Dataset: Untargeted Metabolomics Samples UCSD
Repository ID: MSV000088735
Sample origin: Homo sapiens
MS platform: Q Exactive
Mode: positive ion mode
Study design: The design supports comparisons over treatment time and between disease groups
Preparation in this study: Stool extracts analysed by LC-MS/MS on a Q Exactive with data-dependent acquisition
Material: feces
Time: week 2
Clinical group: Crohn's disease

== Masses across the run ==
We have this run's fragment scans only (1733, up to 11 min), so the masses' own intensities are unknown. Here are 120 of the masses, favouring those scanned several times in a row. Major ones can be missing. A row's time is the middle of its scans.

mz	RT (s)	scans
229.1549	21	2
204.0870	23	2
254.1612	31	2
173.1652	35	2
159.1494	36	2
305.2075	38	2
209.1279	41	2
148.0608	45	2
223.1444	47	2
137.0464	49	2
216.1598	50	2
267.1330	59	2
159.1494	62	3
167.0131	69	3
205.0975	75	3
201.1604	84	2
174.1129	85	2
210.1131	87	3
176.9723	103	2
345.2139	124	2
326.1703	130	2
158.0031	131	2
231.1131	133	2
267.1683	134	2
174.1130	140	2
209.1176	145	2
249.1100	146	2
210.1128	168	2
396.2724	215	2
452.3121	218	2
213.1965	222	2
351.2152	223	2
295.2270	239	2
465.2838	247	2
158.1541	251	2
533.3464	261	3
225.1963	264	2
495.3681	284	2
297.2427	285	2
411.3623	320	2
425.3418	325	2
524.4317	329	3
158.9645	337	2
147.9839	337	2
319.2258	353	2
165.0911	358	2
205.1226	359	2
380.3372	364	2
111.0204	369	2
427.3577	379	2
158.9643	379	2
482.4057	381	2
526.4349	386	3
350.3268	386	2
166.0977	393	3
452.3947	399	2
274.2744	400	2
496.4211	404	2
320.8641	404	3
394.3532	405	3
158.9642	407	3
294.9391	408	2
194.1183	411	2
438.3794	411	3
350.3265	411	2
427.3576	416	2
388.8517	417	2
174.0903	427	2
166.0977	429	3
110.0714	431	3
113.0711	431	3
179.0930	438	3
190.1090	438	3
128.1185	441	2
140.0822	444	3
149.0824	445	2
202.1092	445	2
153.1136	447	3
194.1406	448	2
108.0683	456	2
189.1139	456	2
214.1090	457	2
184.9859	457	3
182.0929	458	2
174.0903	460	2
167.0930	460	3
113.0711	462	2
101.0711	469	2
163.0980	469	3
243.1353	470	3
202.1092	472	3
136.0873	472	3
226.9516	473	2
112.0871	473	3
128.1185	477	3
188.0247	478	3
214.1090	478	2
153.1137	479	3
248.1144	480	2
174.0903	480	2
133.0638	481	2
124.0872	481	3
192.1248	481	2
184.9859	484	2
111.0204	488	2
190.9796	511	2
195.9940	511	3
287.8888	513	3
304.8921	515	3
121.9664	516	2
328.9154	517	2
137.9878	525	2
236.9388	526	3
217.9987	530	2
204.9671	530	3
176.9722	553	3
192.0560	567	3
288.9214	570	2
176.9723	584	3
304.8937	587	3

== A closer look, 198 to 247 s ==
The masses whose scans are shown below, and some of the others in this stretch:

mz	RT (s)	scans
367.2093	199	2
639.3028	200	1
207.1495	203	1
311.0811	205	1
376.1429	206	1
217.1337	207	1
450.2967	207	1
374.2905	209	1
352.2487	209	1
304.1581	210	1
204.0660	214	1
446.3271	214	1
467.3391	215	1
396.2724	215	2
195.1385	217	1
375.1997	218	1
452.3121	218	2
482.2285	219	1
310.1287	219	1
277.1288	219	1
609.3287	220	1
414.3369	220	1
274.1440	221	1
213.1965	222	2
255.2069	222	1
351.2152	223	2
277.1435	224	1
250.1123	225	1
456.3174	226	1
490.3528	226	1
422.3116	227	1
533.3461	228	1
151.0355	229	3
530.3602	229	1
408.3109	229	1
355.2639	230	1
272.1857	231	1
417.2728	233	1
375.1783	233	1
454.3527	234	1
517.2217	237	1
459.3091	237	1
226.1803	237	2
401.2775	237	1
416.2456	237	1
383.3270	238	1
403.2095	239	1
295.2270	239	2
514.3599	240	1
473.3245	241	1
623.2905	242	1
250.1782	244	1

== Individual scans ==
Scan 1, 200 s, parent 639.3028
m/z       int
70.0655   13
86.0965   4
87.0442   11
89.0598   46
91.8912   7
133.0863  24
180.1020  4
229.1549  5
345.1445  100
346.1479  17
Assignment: Fragments with one fitting formula: 133.0863 C6H13O3+, 89.0598 C4H9O2+, 87.0442 C4H7O2+, 70.0655 C4H8N+. Often a marker: 133.0863 (polyethylene glycol unit), 89.0598 (polyethylene glycol unit); isomers are possible. Formula: undetermined. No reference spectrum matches.

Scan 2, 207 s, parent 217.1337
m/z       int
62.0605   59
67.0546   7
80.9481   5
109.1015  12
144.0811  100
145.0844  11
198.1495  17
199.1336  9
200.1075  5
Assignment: Ion C13H17N2O+, likely [M+H]+ of C13H16N2O; structure open. Estimated probability 0.80. Likely class: Indoles and derivatives.
Peak formulas, by exact mass:
  m/z 200.1075 C13H14NO+
  m/z 144.0811 C10H10N+
  m/z 109.1015 C8H13+
  m/z 67.0546 C5H7+
  m/z 62.0605 C2H8NO+

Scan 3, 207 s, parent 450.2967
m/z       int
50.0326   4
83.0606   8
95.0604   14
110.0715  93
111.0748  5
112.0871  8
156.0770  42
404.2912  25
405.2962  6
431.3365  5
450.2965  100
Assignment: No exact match. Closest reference: FA 18:2 amide of histidine ([M+H]+ 418.3064), shifted by +31.9898 (+O2). Likely C24H39N3O5, observed as [M+H]+. Probably two more oxygens; the site is not known. The scaffold is a hypothesis.
Peak formulas, by exact mass:
  m/z 450.2965 C24H40N3O5+ precursor
  m/z 404.2912 C23H38N3O3+
  m/z 156.0770 C6H10N3O2+
  m/z 112.0871 C5H10N3+
  m/z 110.0715 C5H8N3+
  m/z 95.0604 C5H7N2+
  m/z 83.0606 C4H7N2+

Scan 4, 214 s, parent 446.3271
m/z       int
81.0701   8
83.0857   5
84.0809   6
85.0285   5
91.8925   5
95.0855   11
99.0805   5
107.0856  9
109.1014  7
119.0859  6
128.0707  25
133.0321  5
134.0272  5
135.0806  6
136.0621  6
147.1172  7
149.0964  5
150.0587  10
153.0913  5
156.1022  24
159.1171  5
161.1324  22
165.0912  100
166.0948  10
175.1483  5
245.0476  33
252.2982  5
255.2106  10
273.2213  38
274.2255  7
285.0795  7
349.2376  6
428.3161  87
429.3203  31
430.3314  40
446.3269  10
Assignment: Ion formula C27H44NO4+; adduct and structure open. Estimated probability 0.98.
Peak formulas, by exact mass:
  m/z 446.3269 C27H44NO4+ precursor
  m/z 428.3161 C27H42NO3+
  m/z 349.2376 C21H33O4+
  m/z 273.2213 C19H29O+
  m/z 255.2106 C19H27+
  m/z 175.1483 C13H19+
  m/z 165.0912 C10H13O2+
  m/z 161.1324 C12H17+
  m/z 159.1171 C12H15+
  m/z 156.1022 C8H14NO2+
  m/z 153.0913 C9H13O2+
  m/z 149.0964 C10H13O+
  m/z 147.1172 C11H15+
  m/z 135.0806 C9H11O+
  m/z 128.0707 C6H10NO2+
  m/z 119.0859 C9H11+
  m/z 109.1014 C8H13+
  m/z 107.0856 C8H11+
  m/z 99.0805 C6H11O+
  m/z 95.0855 C7H11+
  m/z 85.0285 C4H5O2+
  m/z 84.0809 C5H10N+
  m/z 83.0857 C6H11+
  m/z 81.0701 C6H9+

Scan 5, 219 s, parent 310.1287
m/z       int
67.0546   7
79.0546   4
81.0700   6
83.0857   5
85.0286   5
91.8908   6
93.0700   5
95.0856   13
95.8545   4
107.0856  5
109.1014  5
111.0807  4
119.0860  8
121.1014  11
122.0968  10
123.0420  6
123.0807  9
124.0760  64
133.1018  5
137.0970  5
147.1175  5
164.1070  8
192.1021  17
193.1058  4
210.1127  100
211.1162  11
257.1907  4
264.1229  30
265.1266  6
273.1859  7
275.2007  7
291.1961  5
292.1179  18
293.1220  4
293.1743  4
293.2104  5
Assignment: Ion C15H20NO6+, likely [M+H]+ of C15H19NO6; structure open. Estimated probability 0.93.
Peak formulas, by exact mass:
  m/z 292.1179 C15H18NO5+
  m/z 264.1229 C14H18NO4+
  m/z 210.1127 C11H16NO3+
  m/z 192.1021 C11H14NO2+
  m/z 164.1070 C10H14NO+
  m/z 147.1175 C11H15+
  m/z 137.0970 C9H13O+
  m/z 133.1018 C10H13+
  m/z 124.0760 C7H10NO+
  m/z 123.0807 C8H11O+
  m/z 122.0968 C8H12N+
  m/z 121.1014 C9H13+
  m/z 119.0860 C9H11+
  m/z 111.0807 C7H11O+
  m/z 109.1014 C8H13+
  m/z 107.0856 C8H11+
  m/z 95.0856 C7H11+
  m/z 93.0700 C7H9+
  m/z 85.0286 C4H5O2+
  m/z 83.0857 C6H11+
  m/z 81.0700 C6H9+
  m/z 79.0546 C6H7+
  m/z 67.0546 C5H7+

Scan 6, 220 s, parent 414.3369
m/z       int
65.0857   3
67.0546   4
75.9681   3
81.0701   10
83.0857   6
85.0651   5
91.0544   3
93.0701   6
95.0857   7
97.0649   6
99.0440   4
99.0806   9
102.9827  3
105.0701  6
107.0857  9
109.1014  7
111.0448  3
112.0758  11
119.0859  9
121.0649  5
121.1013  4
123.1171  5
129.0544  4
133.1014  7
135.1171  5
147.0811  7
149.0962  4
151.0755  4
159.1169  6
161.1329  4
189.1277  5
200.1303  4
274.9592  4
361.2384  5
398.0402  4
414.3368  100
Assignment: Best ion formula, uncertain: C27H44NO2+. Estimated probability 0.80.
Peak formulas, by exact mass:
  m/z 414.3368 C27H44NO2+ precursor
  m/z 189.1277 C13H17O+
  m/z 161.1329 C12H17+
  m/z 159.1169 C12H15+
  m/z 151.0755 C9H11O2+
  m/z 149.0962 C10H13O+
  m/z 147.0811 C10H11O+
  m/z 135.1171 C10H15+
  m/z 133.1014 C10H13+
  m/z 123.1171 C9H15+
  m/z 121.1013 C9H13+
  m/z 121.0649 C8H9O+
  m/z 119.0859 C9H11+
  m/z 112.0758 C6H10NO+
  m/z 111.0448 C6H7O2+
  m/z 109.1014 C8H13+
  m/z 107.0857 C8H11+
  m/z 105.0701 C8H9+
  m/z 99.0806 C6H11O+
  m/z 99.0440 C5H7O2+
  m/z 97.0649 C6H9O+
  m/z 95.0857 C7H11+
  m/z 93.0701 C7H9+
  m/z 91.0544 C7H7+
  m/z 85.0651 C5H9O+
  m/z 83.0857 C6H11+
  m/z 81.0701 C6H9+
  m/z 67.0546 C5H7+

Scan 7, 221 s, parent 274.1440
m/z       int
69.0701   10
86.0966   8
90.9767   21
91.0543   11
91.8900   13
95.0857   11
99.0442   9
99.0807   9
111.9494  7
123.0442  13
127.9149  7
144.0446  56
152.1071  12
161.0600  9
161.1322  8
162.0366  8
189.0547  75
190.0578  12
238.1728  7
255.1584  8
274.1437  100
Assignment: Ion formula C16H20NO3+; adduct and structure open. Estimated probability 0.94.
Peak formulas, by exact mass:
  m/z 274.1437 C16H20NO3+ precursor
  m/z 189.0547 C11H9O3+
  m/z 161.1322 C12H17+
  m/z 161.0600 C10H9O2+
  m/z 152.1071 C9H14NO+
  m/z 144.0446 C9H6NO+
  m/z 123.0442 C7H7O2+
  m/z 99.0807 C6H11O+
  m/z 99.0442 C5H7O2+
  m/z 95.0857 C7H11+
  m/z 91.0543 C7H7+
  m/z 86.0966 C5H12N+
  m/z 69.0701 C5H9+

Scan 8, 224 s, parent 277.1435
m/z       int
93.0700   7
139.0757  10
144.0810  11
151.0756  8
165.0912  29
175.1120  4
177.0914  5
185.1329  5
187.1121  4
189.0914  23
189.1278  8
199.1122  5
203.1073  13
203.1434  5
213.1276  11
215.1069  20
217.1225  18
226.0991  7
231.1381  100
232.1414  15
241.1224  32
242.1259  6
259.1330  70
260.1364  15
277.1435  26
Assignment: Ion C16H21O4+, likely [M+H]+ of C16H20O4; structure open. Estimated probability 0.85.
Possible structures (probability):
  CC1=C(C)C(=O)C(CCC2(C)CCC(=O)O2)=C(C)C1=O as [M+H]+: 0.21
  CC(=CCC1=C(C)C(=O)C(C)=C(C)C1=O)CCC(=O)O as [M+H]+: 0.16
  Tocopheronic acid, CC1=C(C)C(=O)C(CCC(C)(O)CCC(=O)O)=C(C)C1=O as [M+H-H2O]+: 0.07
  none of these: 0.56
Peak formulas, by exact mass:
  m/z 277.1435 C16H21O4+ precursor
  m/z 259.1330 C16H19O3+
  m/z 241.1224 C16H17O2+
  m/z 231.1381 C15H19O2+
  m/z 217.1225 C14H17O2+
  m/z 215.1069 C14H15O2+
  m/z 213.1276 C15H17O+
  m/z 203.1434 C14H19O+
  m/z 203.1073 C13H15O2+
  m/z 199.1122 C14H15O+
  m/z 189.1278 C13H17O+
  m/z 189.0914 C12H13O2+
  m/z 187.1121 C13H15O+
  m/z 185.1329 C14H17+
  m/z 177.0914 C11H13O2+
  m/z 175.1120 C12H15O+
  m/z 165.0912 C10H13O2+
  m/z 151.0756 C9H11O2+
  m/z 139.0757 C8H11O2+
  m/z 93.0700 C7H9+

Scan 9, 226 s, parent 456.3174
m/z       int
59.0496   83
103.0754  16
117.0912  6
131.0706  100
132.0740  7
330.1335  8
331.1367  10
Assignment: Ion C21H46NO9+, likely [M+NH4]+ of C21H42O9; structure open. Estimated probability 0.93.
Possible structures for C21H42O9 [M+NH4]+ (probability):
  CC(O)COC(C)COC(C)COC(C)COC(C)COC(C)COC(C)C(=O)O (in silico): 0.12
  none of these: 0.88
Peak formulas, by exact mass:
  m/z 131.0706 C6H11O3+
  m/z 117.0912 C6H13O2+
  m/z 103.0754 C5H11O2+
  m/z 59.0496 C3H7O+

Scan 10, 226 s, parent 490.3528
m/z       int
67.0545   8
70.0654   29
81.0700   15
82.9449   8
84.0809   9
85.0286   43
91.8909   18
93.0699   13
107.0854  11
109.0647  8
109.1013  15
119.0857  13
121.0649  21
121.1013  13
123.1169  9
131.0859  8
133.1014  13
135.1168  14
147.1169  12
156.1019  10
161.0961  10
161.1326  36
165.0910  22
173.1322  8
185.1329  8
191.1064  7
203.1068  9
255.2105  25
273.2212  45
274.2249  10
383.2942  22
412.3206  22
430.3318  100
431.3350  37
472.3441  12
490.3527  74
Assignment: Ion formula C29H48NO5+; adduct and structure open. Estimated probability 1.00. Likely class: Steroids and steroid derivatives.
Peak formulas, by exact mass:
  m/z 490.3527 C29H48NO5+ precursor
  m/z 472.3441 C29H46NO4+
  m/z 430.3318 C27H44NO3+
  m/z 412.3206 C27H42NO2+
  m/z 383.2942 C26H39O2+
  m/z 273.2212 C19H29O+
  m/z 255.2105 C19H27+
  m/z 203.1068 C13H15O2+
  m/z 191.1064 C12H15O2+
  m/z 185.1329 C14H17+
  m/z 173.1322 C13H17+
  m/z 165.0910 C10H13O2+
  m/z 161.1326 C12H17+
  m/z 161.0961 C11H13O+
  m/z 156.1019 C8H14NO2+
  m/z 147.1169 C11H15+
  m/z 135.1168 C10H15+
  m/z 133.1014 C10H13+
  m/z 131.0859 C10H11+
  m/z 123.1169 C9H15+
  m/z 121.1013 C9H13+
  m/z 121.0649 C8H9O+
  m/z 119.0857 C9H11+
  m/z 109.1013 C8H13+
  m/z 109.0647 C7H9O+
  m/z 107.0854 C8H11+
  m/z 93.0699 C7H9+
  m/z 85.0286 C4H5O2+
  m/z 84.0809 C5H10N+
  m/z 81.0700 C6H9+
  m/z 70.0654 C4H8N+
  m/z 67.0545 C5H7+

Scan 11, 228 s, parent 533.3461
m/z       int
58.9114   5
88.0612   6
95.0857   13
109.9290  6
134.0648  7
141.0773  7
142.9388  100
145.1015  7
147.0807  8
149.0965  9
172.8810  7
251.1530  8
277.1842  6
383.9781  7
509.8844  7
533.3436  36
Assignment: Best ion formula, uncertain: C29H50NaO7+. This ion alone may not settle the call. Some main peaks are unassigned, so the spectrum may be mixed.

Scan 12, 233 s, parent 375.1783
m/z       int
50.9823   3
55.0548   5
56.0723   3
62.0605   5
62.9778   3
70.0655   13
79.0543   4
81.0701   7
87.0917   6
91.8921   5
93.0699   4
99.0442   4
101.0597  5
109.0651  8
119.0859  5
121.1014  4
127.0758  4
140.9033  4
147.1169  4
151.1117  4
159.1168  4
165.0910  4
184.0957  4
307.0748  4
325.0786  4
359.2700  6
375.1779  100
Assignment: Fragments with one fitting formula: 159.1168 C12H15+, 151.1117 C10H15O+, 147.1169 C11H15+, 127.0758 C7H11O2+, 121.1014 C9H13+, 119.0859 C9H11+, 109.0651 C7H9O+, 101.0597 C5H9O2+, 99.0442 C5H7O2+, 93.0699 C7H9+, 87.0917 C4H11N2+, 81.0701 C6H9+, 79.0543 C6H7+, 70.0655 C4H8N+, 62.0605 C2H8NO+, 55.0548 C4H7+. Often a marker: 70.0655 (proline immonium); isomers are possible. Tentative formulas, best first: C17H23N6O4+ 0.08. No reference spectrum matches.

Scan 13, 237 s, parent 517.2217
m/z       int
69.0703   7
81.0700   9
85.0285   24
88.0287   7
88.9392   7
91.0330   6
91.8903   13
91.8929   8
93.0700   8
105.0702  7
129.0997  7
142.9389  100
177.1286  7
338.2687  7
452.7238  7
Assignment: Fragments with one fitting formula: 105.0702 C8H9+, 93.0700 C7H9+, 85.0285 C4H5O2+, 81.0700 C6H9+, 69.0703 C5H9+. Formula: undetermined. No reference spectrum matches.

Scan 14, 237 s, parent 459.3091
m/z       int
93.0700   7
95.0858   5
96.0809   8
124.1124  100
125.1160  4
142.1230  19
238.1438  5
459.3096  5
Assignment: Ion formula C26H44NaO5+; adduct and structure open. This ion alone may not settle the call. Some main peaks are unassigned, so the spectrum may be mixed.

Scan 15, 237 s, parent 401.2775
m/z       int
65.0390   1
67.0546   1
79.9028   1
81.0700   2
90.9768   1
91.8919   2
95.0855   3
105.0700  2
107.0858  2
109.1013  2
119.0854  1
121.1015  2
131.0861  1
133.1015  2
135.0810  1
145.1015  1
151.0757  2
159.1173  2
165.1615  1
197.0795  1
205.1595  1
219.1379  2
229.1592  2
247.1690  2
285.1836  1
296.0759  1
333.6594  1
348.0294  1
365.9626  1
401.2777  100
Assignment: Ion C22H38N2NaO3+, likely [M+Na]+ of C22H38N2O3; structure open. This ion alone may not settle the call. Estimated probability 0.84.
Peak formulas, by exact mass:
  m/z 401.2777 C22H38N2NaO3+ precursor
  m/z 285.1836 C17H26NaO2+
  m/z 247.1690 C16H23O2+
  m/z 229.1592 C16H21O+
  m/z 219.1379 C14H19O2+
  m/z 205.1595 C14H21O+
  m/z 159.1173 C12H15+
  m/z 151.0757 C9H11O2+
  m/z 145.1015 C11H13+
  m/z 135.0810 C9H11O+
  m/z 133.1015 C10H13+
  m/z 131.0861 C10H11+
  m/z 121.1015 C9H13+
  m/z 119.0854 C9H11+
  m/z 109.1013 C8H13+
  m/z 107.0858 C8H11+
  m/z 105.0700 C8H9+
  m/z 95.0855 C7H11+
  m/z 81.0700 C6H9+
  m/z 67.0546 C5H7+
  m/z 65.0390 C5H5+

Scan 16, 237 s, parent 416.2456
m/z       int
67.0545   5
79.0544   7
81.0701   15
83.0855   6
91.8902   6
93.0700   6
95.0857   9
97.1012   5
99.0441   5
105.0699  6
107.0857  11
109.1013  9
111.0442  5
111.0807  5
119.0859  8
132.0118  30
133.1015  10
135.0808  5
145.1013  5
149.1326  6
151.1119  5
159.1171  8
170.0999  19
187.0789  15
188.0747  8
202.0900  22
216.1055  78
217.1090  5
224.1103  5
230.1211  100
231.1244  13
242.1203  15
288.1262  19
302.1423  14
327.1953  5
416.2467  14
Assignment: Best ion formula, uncertain: C21H38NO5S+. This scan alone may not settle the call. Estimated probability 0.69.
Peak formulas, by exact mass:
  m/z 416.2467 C21H38NO5S+ precursor
  m/z 302.1423 C14H24NO4S+
  m/z 288.1262 C13H22NO4S+
  m/z 230.1211 C11H20NO2S+
  m/z 224.1103 C12H18NOS+
  m/z 216.1055 C10H18NO2S+
  m/z 202.0900 C9H16NO2S+
  m/z 188.0747 C8H14NO2S+
  m/z 187.0789 C9H15O2S+
  m/z 170.0999 C9H16NS+
  m/z 159.1171 C12H15+
  m/z 151.1119 C10H15O+
  m/z 149.1326 C11H17+
  m/z 145.1013 C11H13+
  m/z 135.0808 C9H11O+
  m/z 133.1015 C10H13+
  m/z 132.0118 C4H6NO2S+
  m/z 119.0859 C9H11+
  m/z 111.0807 C7H11O+
  m/z 111.0442 C6H7O2+
  m/z 109.1013 C8H13+
  m/z 107.0857 C8H11+
  m/z 105.0699 C8H9+
  m/z 99.0441 C5H7O2+
  m/z 97.1012 C7H13+
  m/z 95.0857 C7H11+
  m/z 93.0700 C7H9+
  m/z 83.0855 C6H11+
  m/z 81.0701 C6H9+
  m/z 79.0544 C6H7+
  m/z 67.0545 C5H7+

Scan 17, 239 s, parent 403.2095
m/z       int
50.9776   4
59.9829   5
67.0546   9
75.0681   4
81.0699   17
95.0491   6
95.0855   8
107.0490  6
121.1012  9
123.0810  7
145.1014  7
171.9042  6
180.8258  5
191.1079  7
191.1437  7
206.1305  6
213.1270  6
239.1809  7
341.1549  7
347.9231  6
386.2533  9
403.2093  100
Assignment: Best ion formula, uncertain: C21H32NaO6+. Estimated probability 0.55.
Peak formulas, by exact mass:
  m/z 403.2093 C21H32NaO6+ precursor
  m/z 213.1270 C15H17O+
  m/z 206.1305 C13H18O2+•
  m/z 191.1437 C13H19O+
  m/z 191.1079 C12H15O2+
  m/z 145.1014 C11H13+
  m/z 123.0810 C8H11O+
  m/z 121.1012 C9H13+
  m/z 107.0490 C7H7O+
  m/z 95.0855 C7H11+
  m/z 95.0491 C6H7O+
  m/z 81.0699 C6H9+
  m/z 67.0546 C5H7+

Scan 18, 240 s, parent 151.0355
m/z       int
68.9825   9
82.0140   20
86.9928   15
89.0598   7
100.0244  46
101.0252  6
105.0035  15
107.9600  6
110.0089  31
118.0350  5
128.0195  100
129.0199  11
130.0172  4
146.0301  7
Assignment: Reads as magnesium adduct ion (MgC5H7N2O2+). Estimated probability 0.79.

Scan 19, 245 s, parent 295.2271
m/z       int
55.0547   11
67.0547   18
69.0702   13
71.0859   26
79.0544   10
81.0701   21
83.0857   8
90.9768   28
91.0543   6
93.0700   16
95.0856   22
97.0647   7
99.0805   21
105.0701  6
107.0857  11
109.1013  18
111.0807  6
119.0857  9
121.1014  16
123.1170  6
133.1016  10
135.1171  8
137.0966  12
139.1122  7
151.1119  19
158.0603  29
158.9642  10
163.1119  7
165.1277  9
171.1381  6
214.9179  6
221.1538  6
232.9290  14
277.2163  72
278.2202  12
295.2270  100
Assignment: Ion C18H31O3+, likely [M+H]+ of C18H30O3; structure open. Estimated probability 0.85.
Peak formulas, by exact mass:
  m/z 295.2270 C18H31O3+ precursor
  m/z 277.2163 C18H29O2+
  m/z 221.1538 C14H21O2+
  m/z 171.1381 C10H19O2+
  m/z 165.1277 C11H17O+
  m/z 163.1119 C11H15O+
  m/z 151.1119 C10H15O+
  m/z 139.1122 C9H15O+
  m/z 137.0966 C9H13O+
  m/z 135.1171 C10H15+
  m/z 133.1016 C10H13+
  m/z 123.1170 C9H15+
  m/z 121.1014 C9H13+
  m/z 119.0857 C9H11+
  m/z 111.0807 C7H11O+
  m/z 109.1013 C8H13+
  m/z 107.0857 C8H11+
  m/z 105.0701 C8H9+
  m/z 99.0805 C6H11O+
  m/z 97.0647 C6H9O+
  m/z 95.0856 C7H11+
  m/z 93.0700 C7H9+
  m/z 91.0543 C7H7+
  m/z 83.0857 C6H11+
  m/z 81.0701 C6H9+
  m/z 79.0544 C6H7+
  m/z 71.0859 C5H11+
  m/z 69.0702 C5H9+
  m/z 67.0547 C5H7+
  m/z 55.0547 C4H7+

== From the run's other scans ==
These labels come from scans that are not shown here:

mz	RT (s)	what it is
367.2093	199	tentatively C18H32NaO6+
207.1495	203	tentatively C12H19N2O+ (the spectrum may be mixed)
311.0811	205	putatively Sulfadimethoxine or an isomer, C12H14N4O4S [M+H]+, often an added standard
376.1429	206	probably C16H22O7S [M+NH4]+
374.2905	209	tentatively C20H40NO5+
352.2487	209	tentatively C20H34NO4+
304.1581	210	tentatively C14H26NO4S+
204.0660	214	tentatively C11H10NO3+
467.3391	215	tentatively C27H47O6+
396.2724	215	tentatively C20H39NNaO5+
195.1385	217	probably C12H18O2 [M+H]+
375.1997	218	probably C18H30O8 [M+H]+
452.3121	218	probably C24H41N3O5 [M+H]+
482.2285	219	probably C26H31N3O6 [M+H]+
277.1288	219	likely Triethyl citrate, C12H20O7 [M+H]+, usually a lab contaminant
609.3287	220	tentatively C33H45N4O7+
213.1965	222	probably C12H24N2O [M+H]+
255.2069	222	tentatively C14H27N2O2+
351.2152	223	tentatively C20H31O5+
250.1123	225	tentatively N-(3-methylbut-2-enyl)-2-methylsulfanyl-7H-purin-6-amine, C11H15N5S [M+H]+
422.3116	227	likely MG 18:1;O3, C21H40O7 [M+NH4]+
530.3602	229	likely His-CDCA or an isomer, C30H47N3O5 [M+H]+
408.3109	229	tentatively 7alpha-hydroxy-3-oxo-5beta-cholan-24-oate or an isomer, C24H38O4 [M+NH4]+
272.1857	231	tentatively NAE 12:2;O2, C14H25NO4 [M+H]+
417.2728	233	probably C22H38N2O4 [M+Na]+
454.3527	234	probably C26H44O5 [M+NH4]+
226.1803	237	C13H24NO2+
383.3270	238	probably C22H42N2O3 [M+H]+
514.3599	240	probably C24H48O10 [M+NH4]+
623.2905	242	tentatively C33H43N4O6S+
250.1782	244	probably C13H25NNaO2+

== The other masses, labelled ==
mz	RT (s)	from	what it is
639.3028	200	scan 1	unlabelled
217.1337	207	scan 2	probably C13H16N2O [M+H]+
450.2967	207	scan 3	probably C24H39N3O5 [M+H]+
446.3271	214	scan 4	C27H44NO4+
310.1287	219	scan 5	probably C15H19NO6 [M+H]+
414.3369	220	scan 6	tentatively C27H44NO2+
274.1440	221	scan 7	C16H20NO3+
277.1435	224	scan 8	probably C16H20O4 [M+H]+
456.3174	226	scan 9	probably C21H42O9 [M+NH4]+
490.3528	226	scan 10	C29H48NO5+
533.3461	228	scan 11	tentatively C29H50NaO7+ (the spectrum may be mixed)
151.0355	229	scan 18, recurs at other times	probably a magnesium adduct ion (perhaps background, or a peak's tail)
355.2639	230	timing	probably [M+H-2H2O]+ of the molecule that gives 408.3109 (tentatively 7alpha-hydroxy-3-oxo-5beta-cholan-24-oate or an isomer)
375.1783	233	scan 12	unlabelled
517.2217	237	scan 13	unlabelled
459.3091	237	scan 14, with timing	probably [M+Na]+ of the molecule that gives 454.3527 (C26H44O5)
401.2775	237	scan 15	probably C22H38N2O3 [M+Na]+
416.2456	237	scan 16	tentatively C21H38NO5S+
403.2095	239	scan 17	tentatively C21H32NaO6+
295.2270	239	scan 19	probably C18H30O3 [M+H]+
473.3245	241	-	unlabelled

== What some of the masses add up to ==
- At 229 s, 2 masses probably come from one molecule, tentatively 7alpha-hydroxy-3-oxo-5beta-cholan-24-oate or an isomer (C24H38O4): 408.3109 [M+NH4]+ and 355.2639 [M+H-2H2O]+.
- At 234 s, 2 masses probably come from one molecule, C26H44O5: 454.3527 [M+NH4]+ and 459.3091 [M+Na]+.